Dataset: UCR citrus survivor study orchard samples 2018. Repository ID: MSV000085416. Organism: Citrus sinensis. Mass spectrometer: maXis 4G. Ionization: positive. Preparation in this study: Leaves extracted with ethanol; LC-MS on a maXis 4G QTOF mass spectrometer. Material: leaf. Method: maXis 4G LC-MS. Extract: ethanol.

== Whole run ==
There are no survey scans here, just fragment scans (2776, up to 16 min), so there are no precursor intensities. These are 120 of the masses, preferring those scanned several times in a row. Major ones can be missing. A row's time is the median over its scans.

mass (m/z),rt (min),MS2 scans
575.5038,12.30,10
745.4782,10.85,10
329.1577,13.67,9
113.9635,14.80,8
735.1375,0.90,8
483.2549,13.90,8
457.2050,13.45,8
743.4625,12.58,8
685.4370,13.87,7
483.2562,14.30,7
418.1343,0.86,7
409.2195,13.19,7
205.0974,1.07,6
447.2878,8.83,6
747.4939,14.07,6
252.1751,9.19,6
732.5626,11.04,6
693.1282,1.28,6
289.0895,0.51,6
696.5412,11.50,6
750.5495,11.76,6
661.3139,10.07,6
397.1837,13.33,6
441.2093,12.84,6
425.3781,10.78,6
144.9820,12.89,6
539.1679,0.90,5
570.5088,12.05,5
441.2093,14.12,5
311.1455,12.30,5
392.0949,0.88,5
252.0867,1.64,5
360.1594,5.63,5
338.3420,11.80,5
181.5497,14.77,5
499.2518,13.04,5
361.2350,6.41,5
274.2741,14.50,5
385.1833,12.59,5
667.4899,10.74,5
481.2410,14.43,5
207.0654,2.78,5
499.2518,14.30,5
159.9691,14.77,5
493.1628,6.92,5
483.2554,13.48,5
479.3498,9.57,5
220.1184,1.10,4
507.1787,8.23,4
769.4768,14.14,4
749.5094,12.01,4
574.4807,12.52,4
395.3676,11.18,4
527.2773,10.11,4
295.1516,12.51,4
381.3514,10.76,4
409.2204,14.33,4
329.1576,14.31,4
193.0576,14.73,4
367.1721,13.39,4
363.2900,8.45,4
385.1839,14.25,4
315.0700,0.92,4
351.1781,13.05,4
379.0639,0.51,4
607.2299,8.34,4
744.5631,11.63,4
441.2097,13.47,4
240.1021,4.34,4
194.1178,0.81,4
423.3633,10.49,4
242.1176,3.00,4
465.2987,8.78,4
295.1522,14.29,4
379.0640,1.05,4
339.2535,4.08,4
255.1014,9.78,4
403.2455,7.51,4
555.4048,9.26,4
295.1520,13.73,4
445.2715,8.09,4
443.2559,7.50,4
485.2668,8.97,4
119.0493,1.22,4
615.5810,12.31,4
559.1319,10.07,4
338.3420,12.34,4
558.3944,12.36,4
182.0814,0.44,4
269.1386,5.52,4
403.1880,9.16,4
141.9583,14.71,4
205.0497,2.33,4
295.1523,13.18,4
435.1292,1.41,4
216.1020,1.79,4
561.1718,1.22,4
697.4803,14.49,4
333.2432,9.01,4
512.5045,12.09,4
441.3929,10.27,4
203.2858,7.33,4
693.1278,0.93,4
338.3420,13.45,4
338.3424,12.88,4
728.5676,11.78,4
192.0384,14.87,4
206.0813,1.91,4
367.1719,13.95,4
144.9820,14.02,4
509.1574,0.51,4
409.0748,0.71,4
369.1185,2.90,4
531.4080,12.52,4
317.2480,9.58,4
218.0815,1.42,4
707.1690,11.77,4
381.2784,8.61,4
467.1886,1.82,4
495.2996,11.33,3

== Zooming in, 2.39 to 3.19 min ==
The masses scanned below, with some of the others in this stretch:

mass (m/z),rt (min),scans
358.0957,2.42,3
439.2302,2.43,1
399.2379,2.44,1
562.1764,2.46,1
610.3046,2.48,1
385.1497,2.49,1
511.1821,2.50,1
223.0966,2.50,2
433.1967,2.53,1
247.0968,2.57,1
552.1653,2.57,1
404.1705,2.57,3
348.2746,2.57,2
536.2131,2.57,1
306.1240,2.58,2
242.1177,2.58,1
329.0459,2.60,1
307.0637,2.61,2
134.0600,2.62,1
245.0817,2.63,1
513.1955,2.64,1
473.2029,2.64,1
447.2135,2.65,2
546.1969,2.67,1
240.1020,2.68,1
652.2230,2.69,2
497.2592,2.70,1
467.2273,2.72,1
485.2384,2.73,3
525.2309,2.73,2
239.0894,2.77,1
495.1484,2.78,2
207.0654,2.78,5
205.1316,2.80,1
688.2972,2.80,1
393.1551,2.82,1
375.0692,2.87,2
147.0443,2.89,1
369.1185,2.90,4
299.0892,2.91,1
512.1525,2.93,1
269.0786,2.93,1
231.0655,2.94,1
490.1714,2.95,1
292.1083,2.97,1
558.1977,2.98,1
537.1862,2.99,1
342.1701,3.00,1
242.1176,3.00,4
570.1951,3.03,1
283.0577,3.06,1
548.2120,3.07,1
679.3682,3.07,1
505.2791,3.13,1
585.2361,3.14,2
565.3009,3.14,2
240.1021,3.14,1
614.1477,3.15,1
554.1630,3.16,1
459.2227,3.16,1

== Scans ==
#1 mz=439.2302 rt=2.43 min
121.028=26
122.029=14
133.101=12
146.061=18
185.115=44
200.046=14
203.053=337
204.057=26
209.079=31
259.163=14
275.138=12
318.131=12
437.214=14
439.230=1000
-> Likely formula C21H36O8 ([M+Na]+, ion C21H36NaO8+). Confidence 0.94.
Assigned peaks:
439.230: C21H36NaO8+ precursor
209.079: C9H14NaO4+
203.053: C6H12NaO6+
185.115: C8H18NaO3+
121.028: C7H5O2+

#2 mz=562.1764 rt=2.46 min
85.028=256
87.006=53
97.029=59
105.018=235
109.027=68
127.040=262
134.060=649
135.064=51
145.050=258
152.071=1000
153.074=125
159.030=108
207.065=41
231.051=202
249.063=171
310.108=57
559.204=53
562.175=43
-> Likely formula C23H31NO15 ([M+H]+, ion C23H32NO15+). Confidence 0.93.
Assigned peaks:
562.175: C23H32NO15+ precursor
249.063: C12H11NO5+•
231.051: C12H9NO4+•
207.065: C11H11O4+
159.030: C9H5NO2+•
152.071: C8H10NO2+
145.050: C6H9O4+
134.060: C8H8NO+
105.018: C3H5O4+
97.029: C5H5O2+
85.028: C4H5O2+

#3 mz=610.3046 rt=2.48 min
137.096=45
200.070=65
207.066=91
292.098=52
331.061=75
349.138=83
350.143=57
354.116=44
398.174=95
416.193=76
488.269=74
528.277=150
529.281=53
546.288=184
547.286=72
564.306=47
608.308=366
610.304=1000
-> Neutral losses: CH2O2 + H2O to 546.288.

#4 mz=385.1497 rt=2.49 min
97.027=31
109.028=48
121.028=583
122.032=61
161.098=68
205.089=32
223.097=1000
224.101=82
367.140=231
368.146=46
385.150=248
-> The ion is C18H25O9+. Confidence 0.99.
Assigned peaks:
385.150: C18H25O9+ precursor
223.097: C12H15O4+ loss of C6H10O5
121.028: C7H5O2+
109.028: C6H5O2+

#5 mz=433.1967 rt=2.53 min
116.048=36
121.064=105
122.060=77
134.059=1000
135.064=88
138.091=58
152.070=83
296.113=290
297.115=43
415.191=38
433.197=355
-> Likely formula C22H28N2O7 ([M+H]+, ion C22H29N2O7+). Confidence 0.97.
Structure candidates for C22H28N2O7 [M+H]+, most likely first:
CNc1ccccc1C(=O)OCC1OC(Oc2ccc(CCN)cc2)C(O)C(O)C1O (in silico) (19%)
other (81%)
Assigned peaks:
433.197: C22H29N2O7+ precursor
296.113: C14H18NO6+ loss of C8H11NO
152.070: C8H10NO2+
138.091: C8H12NO+
134.059: C8H8NO+
122.060: C7H8NO+
121.064: C8H9O+

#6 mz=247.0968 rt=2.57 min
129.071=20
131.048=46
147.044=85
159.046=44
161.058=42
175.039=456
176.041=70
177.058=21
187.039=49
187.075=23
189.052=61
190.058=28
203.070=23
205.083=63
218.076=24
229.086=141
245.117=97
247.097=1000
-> The ion is C14H15O4+. Another ion of the same compound would help confirm this. Confidence 0.97.
Assigned peaks:
247.097: C14H15O4+ precursor
229.086: C14H13O3+ loss of H2O
203.070: C12H11O3+ loss of C2H4O
187.075: C12H11O2+ loss of C2H4O2
187.039: C11H7O3+ loss of C3H8O
175.039: C10H7O3+ loss of C4H8O
147.044: C9H7O2+ loss of C5H8O2

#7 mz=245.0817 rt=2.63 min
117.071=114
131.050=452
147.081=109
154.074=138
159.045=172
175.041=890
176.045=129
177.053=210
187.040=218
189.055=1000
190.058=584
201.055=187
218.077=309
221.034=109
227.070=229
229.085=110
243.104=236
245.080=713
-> Best ion formula, uncertain: C14H13O4+.

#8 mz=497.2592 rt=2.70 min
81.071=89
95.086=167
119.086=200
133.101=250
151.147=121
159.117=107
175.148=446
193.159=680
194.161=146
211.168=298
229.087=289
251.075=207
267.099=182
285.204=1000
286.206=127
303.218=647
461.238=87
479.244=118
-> Small ions: 159.117 C12H15+, 133.101 C10H13+, 119.086 C9H11+, 95.086 C7H11+, 81.071 C6H9+.

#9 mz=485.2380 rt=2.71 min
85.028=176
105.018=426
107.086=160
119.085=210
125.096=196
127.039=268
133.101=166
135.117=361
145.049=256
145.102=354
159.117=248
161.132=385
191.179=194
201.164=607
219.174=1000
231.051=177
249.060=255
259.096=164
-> The ion is C24H37O10+. Confidence 0.99. Likely class: Prenol lipids.
Assigned peaks:
259.096: C15H15O4+
249.060: C9H13O8+
231.051: C9H11O7+
219.174: C15H23O+
201.164: C15H21+
191.179: C14H23+
161.132: C12H17+
159.117: C12H15+
145.102: C11H13+
145.049: C6H9O4+
135.117: C10H15+
133.101: C10H13+
127.039: C6H7O3+
125.096: C8H13O+
119.085: C9H11+
107.086: C8H11+
105.018: C3H5O4+
85.028: C4H5O2+

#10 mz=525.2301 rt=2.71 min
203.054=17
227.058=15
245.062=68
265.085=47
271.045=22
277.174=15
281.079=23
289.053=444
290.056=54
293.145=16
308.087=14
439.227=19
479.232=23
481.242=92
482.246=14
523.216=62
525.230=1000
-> Likely formula C24H38O11 ([M+Na]+, ion C24H38NaO11+). Confidence 0.95.
Assigned peaks:
525.230: C24H38NaO11+ precursor
481.242: C23H38NaO9+ loss of CO2
271.045: C11H11O8+
265.085: C17H13O3+
245.062: C8H14NaO7+

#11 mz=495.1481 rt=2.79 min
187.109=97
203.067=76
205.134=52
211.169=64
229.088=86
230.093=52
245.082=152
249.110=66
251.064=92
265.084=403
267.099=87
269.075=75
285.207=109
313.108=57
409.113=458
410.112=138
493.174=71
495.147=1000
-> Best ion formula, uncertain: C21H28NaO12+. A better scan would help confirm this. Confidence 0.78.
Structure candidates for C21H28O12 [M+Na]+, most likely first:
COc1cc(C=CC(=O)OCC2OC(OC(C)(C)C(=O)O)C(O)C(O)C2O)cc(OC)c1O (14%)
other (86%)
Assigned peaks:
495.147: C21H28NaO12+ precursor
409.113: C19H21O10+
313.108: C18H17O5+
267.099: C15H16NaO3+
265.084: C15H14NaO3+
249.110: C12H18NaO4+
230.093: C14H14O3+•
211.169: C13H23O2+
203.067: C10H12NaO3+
187.109: C11H16NaO+

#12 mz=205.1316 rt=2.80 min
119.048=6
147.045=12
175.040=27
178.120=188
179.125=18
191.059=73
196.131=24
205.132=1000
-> Best ion formula, uncertain: C10H18N2NaO+. Confidence 0.57.
Assigned peaks:
205.132: C10H18N2NaO+ precursor
178.120: C9H17NNaO+ loss of HCN

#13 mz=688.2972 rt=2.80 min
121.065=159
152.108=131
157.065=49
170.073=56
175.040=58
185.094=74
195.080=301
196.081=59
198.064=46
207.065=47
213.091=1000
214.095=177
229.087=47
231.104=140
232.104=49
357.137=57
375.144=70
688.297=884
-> Best ion formula, uncertain: C35H46NO13+. Confidence 0.70.
Assigned peaks:
688.297: C35H46NO13+ precursor
375.144: C20H23O7+
357.137: C13H25O11+
231.104: C17H13N+•
213.091: C14H13O2+
207.065: C11H11O4+
195.080: C14H11O+
175.040: C10H7O3+
157.065: C11H9O+
152.108: C9H14NO+
121.065: C8H9O+

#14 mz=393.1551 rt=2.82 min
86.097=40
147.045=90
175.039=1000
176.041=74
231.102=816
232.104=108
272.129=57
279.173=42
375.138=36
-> Likely formula C20H24O8 ([M+H]+, ion C20H25O8+). A better scan would help confirm this. Confidence 0.76.
Structure candidates for C20H24O8 [M+H]+, most likely first:
CC(C)=CCc1c(OC2(O)C(CO)OCC(O)C2O)ccc2ccc(=O)oc12 (7%)
CC(C)=CCc1cc2ccc(=O)oc2cc1OC1OC(CO)C(O)C(O)C1O (5%)
C=C(C)CCc1cc2ccc(=O)oc2cc1OC1OC(CO)C(O)C(O)C1O (3%)
CC(C)=CCc1c(OC2OC(CO)C(O)C(O)C2O)ccc2ccc(=O)oc12 (3%)
CC(C)=CCc1ccc2oc(=O)c(OC3OC(CO)C(O)C(O)C3O)cc2c1 (3%)
other (79%)
Assigned peaks:
231.102: C14H15O3+ loss of C6H10O5
175.039: C10H7O3+

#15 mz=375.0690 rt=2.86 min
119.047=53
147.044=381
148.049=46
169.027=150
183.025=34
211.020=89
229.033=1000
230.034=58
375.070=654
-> Likely formula C16H16O9 ([M+Na]+, ion C16H16NaO9+). Confidence 0.98.
Structure candidates for C16H16O9 [M+Na]+, most likely first:
COC(=O)CC(C(=O)O)C(OC(=O)C=Cc1ccc(O)cc1)C(=O)O (14%)
COC(=O)C(CC(=O)O)C(OC(=O)C=Cc1ccc(O)cc1)C(=O)O (in silico) (6%)
other (80%)
Assigned peaks:
375.070: C16H16NaO9+ precursor
211.020: C7H8NaO6+ loss of C9H8O3
169.027: C9H6NaO2+
147.044: C9H7O2+
119.047: C6H8NaO+

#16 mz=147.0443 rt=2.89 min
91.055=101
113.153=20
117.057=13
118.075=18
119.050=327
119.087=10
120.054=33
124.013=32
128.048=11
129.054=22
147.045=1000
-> The ion is C9H7O2+. A better scan would help confirm this. Confidence 0.98.
Assigned peaks:
147.045: C9H7O2+ precursor
119.050: C8H7O+ loss of CO
91.055: C7H7+ loss of C2O2

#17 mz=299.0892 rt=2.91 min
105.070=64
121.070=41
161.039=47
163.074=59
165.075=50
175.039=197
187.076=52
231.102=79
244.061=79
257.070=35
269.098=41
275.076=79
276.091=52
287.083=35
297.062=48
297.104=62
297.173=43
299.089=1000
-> Best ion formula, uncertain: C15H16NaO5+.

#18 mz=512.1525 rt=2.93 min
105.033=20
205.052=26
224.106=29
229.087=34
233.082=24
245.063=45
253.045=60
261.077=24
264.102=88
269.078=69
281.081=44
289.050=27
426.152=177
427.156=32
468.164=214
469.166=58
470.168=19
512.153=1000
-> Likely formula C24H27NO10 ([M+Na]+, ion C24H27NNaO10+). Confidence 0.76.
Assigned peaks:
512.153: C24H27NNaO10+ precursor
468.164: C23H27NNaO8+ loss of CO2
426.152: C21H25NNaO7+ loss of C3H2O3
281.081: C17H13O4+
269.078: C14H14NaO4+
264.102: C17H14NO2+
261.077: C17H11NO2+•
245.063: C8H14NaO7+
233.082: C16H11NO+•
229.087: C15H12NNa+•
224.106: C15H14NO+
105.033: C7H5O+

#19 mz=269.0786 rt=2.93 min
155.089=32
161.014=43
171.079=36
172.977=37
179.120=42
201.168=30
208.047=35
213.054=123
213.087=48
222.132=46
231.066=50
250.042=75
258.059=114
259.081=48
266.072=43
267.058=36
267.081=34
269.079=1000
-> Best ion formula, uncertain: C14H14NaO4+.

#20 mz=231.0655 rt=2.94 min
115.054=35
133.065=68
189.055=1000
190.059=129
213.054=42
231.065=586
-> The ion is C13H11O4+. Confidence 1.00.
Assigned peaks:
231.065: C13H11O4+ precursor
213.054: C13H9O3+ loss of H2O
189.055: C11H9O3+ loss of C2H2O
133.065: C9H9O+ loss of C4H2O3

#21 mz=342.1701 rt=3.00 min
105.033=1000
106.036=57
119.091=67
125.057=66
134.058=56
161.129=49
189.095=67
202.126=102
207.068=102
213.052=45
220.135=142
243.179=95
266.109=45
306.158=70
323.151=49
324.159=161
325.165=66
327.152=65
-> The ion is C20H24NO4+. Confidence 1.00.
Assigned peaks:
324.159: C20H22NO3+ loss of H2O
207.068: C14H9NO+•
105.033: C7H5O+

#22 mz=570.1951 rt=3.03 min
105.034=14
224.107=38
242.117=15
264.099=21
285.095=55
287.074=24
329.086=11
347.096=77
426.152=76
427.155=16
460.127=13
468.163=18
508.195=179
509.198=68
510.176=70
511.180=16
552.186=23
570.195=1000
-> Likely formula C27H33NO11 ([M+Na]+, ion C27H33NNaO11+). Confidence 0.90.
Assigned peaks:
570.195: C27H33NNaO11+ precursor
552.186: C27H31NNaO10+ loss of H2O
510.176: C27H28NO9+
508.195: C26H31NNaO8+ loss of CH2O3
329.086: C14H17O9+
287.074: C10H16NaO8+
285.095: C11H18NaO7+
264.099: C15H15NNaO2+
242.117: C15H16NO2+
224.107: C15H14NO+
105.034: C7H5O+

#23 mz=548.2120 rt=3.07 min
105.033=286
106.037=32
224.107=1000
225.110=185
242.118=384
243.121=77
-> Comes out with scan 22, and together they fit one molecule, C27H33NO11, as [M+Na]+ there and [M+H]+ here. So this ion is probably C27H34NO11+.
Assigned peaks:
242.118: C15H16NO2+
224.107: C15H14NO+
105.033: C7H5O+

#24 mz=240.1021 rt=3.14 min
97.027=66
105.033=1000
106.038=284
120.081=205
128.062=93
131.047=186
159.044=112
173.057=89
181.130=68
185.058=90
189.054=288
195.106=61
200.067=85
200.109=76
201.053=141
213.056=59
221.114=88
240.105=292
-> Likely formula C15H13NO2 ([M+H]+, ion C15H14NO2+). Confidence 0.84.
Structure candidates for C15H13NO2 [M+H]+, most likely first:
n-(2-oxo-2-phenylethyl)benzamide, O=C(CNC(=O)c1ccccc1)c1ccccc1 (15%)
other (85%)
Assigned peaks:
159.044: C10H7O2+ loss of C5H7N
120.081: C8H10N+ loss of C7H4O2
105.033: C7H5O+ loss of C8H9NO

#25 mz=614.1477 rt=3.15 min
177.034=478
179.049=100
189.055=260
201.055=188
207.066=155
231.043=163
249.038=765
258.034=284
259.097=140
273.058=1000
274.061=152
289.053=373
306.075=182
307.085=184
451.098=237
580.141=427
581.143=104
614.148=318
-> Candidate ion formulas, none certain: C22H33NO17P+ 0.61; C27H29NNaO14+ 0.37. Top candidate: [M+H]+ of C22H32NO17P. Under C22H33NO17P+: assigned ions: 451.098 C17H24O12P+, 307.085 C8H19O12+, 306.075 C18H12NO4+, 259.097 C15H15O4+, 249.038 C5H14O9P+, 207.066 C11H11O4+, 201.055 C12H9O3+, 189.055 C11H9O3+, 179.049 C13H7O+.

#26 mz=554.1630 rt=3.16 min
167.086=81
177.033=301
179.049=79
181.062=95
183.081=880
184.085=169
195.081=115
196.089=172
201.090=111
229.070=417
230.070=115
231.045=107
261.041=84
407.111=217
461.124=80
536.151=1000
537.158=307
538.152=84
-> Best ion formula, uncertain: C26H29NNaO11+. Another ion of the same compound would help confirm this. Confidence 0.57.
Assigned peaks:
536.151: C26H27NNaO10+ loss of H2O
461.124: C26H21O8+
229.070: C10H13O6+
201.090: C13H13O2+
196.089: C14H12O+•
183.081: C13H11O+
181.062: C11H10NaO+
179.049: C13H7O+
167.086: C13H11+

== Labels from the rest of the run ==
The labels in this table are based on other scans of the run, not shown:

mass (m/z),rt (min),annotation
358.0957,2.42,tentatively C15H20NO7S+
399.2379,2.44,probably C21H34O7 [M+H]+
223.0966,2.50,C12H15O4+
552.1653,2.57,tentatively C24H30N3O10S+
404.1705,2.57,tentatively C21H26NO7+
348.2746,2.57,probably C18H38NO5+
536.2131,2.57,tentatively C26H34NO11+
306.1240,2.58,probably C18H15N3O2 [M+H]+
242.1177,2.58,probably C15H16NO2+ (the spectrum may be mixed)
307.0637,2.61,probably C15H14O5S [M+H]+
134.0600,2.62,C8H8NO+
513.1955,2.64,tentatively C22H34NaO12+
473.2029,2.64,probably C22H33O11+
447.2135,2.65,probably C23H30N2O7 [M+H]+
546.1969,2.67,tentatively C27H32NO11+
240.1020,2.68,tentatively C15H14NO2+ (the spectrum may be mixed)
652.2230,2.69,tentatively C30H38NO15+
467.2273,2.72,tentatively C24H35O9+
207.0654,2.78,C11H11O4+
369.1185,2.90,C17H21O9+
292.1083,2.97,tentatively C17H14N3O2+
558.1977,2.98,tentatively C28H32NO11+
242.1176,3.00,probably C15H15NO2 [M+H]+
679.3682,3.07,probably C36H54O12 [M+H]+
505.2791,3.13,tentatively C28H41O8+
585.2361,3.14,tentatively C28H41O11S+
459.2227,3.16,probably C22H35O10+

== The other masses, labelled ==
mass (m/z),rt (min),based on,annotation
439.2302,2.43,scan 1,probably C21H36O8 [M+Na]+
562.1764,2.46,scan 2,probably C23H31NO15 [M+H]+
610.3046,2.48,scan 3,unknown
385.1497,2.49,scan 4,C18H25O9+
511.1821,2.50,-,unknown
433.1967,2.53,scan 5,probably C22H28N2O7 [M+H]+
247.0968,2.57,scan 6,probably C14H15O4+
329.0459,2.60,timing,probably [M+Na]+ of the molecule that gives 307.0637 (C15H14O5S)
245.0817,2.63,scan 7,tentatively C14H13O4+
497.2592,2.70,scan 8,unknown
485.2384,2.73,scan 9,C24H37O10+
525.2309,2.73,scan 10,probably C24H38O11 [M+Na]+
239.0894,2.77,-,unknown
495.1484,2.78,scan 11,tentatively C21H28NaO12+
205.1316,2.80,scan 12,tentatively C10H18N2NaO+
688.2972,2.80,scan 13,tentatively C35H46NO13+
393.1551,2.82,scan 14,probably C20H24O8 [M+H]+
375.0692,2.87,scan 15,probably C16H16O9 [M+Na]+
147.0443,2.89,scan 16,probably C9H7O2+
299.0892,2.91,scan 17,tentatively C15H16NaO5+
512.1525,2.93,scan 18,probably C24H27NO10 [M+Na]+
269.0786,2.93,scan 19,tentatively C14H14NaO4+
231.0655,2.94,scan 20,C13H11O4+
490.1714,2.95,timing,probably [M+H]+ of the molecule that gives 512.1525 (C24H27NO10)
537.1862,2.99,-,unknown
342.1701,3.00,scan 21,C20H24NO4+
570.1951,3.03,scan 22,probably C27H33NO11 [M+Na]+
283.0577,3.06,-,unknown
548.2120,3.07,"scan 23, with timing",probably [M+H]+ of the molecule that gives 570.1951 (C27H33NO11)
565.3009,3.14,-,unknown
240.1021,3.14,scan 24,probably C15H13NO2 [M+H]+
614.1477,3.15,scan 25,unknown
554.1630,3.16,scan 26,tentatively C26H29NNaO11+

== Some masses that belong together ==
- At 2.61 min, 2 masses probably come from one molecule, C15H14O5S: 307.0637 [M+H]+ and 329.0459 [M+Na]+.
- At 2.93 min, 2 masses probably come from one molecule, C24H27NO10: 512.1525 [M+Na]+ and 490.1714 [M+H]+.
- At 3.03 min, 2 masses probably come from one molecule, C27H33NO11: 570.1951 [M+Na]+ and 548.2120 [M+H]+.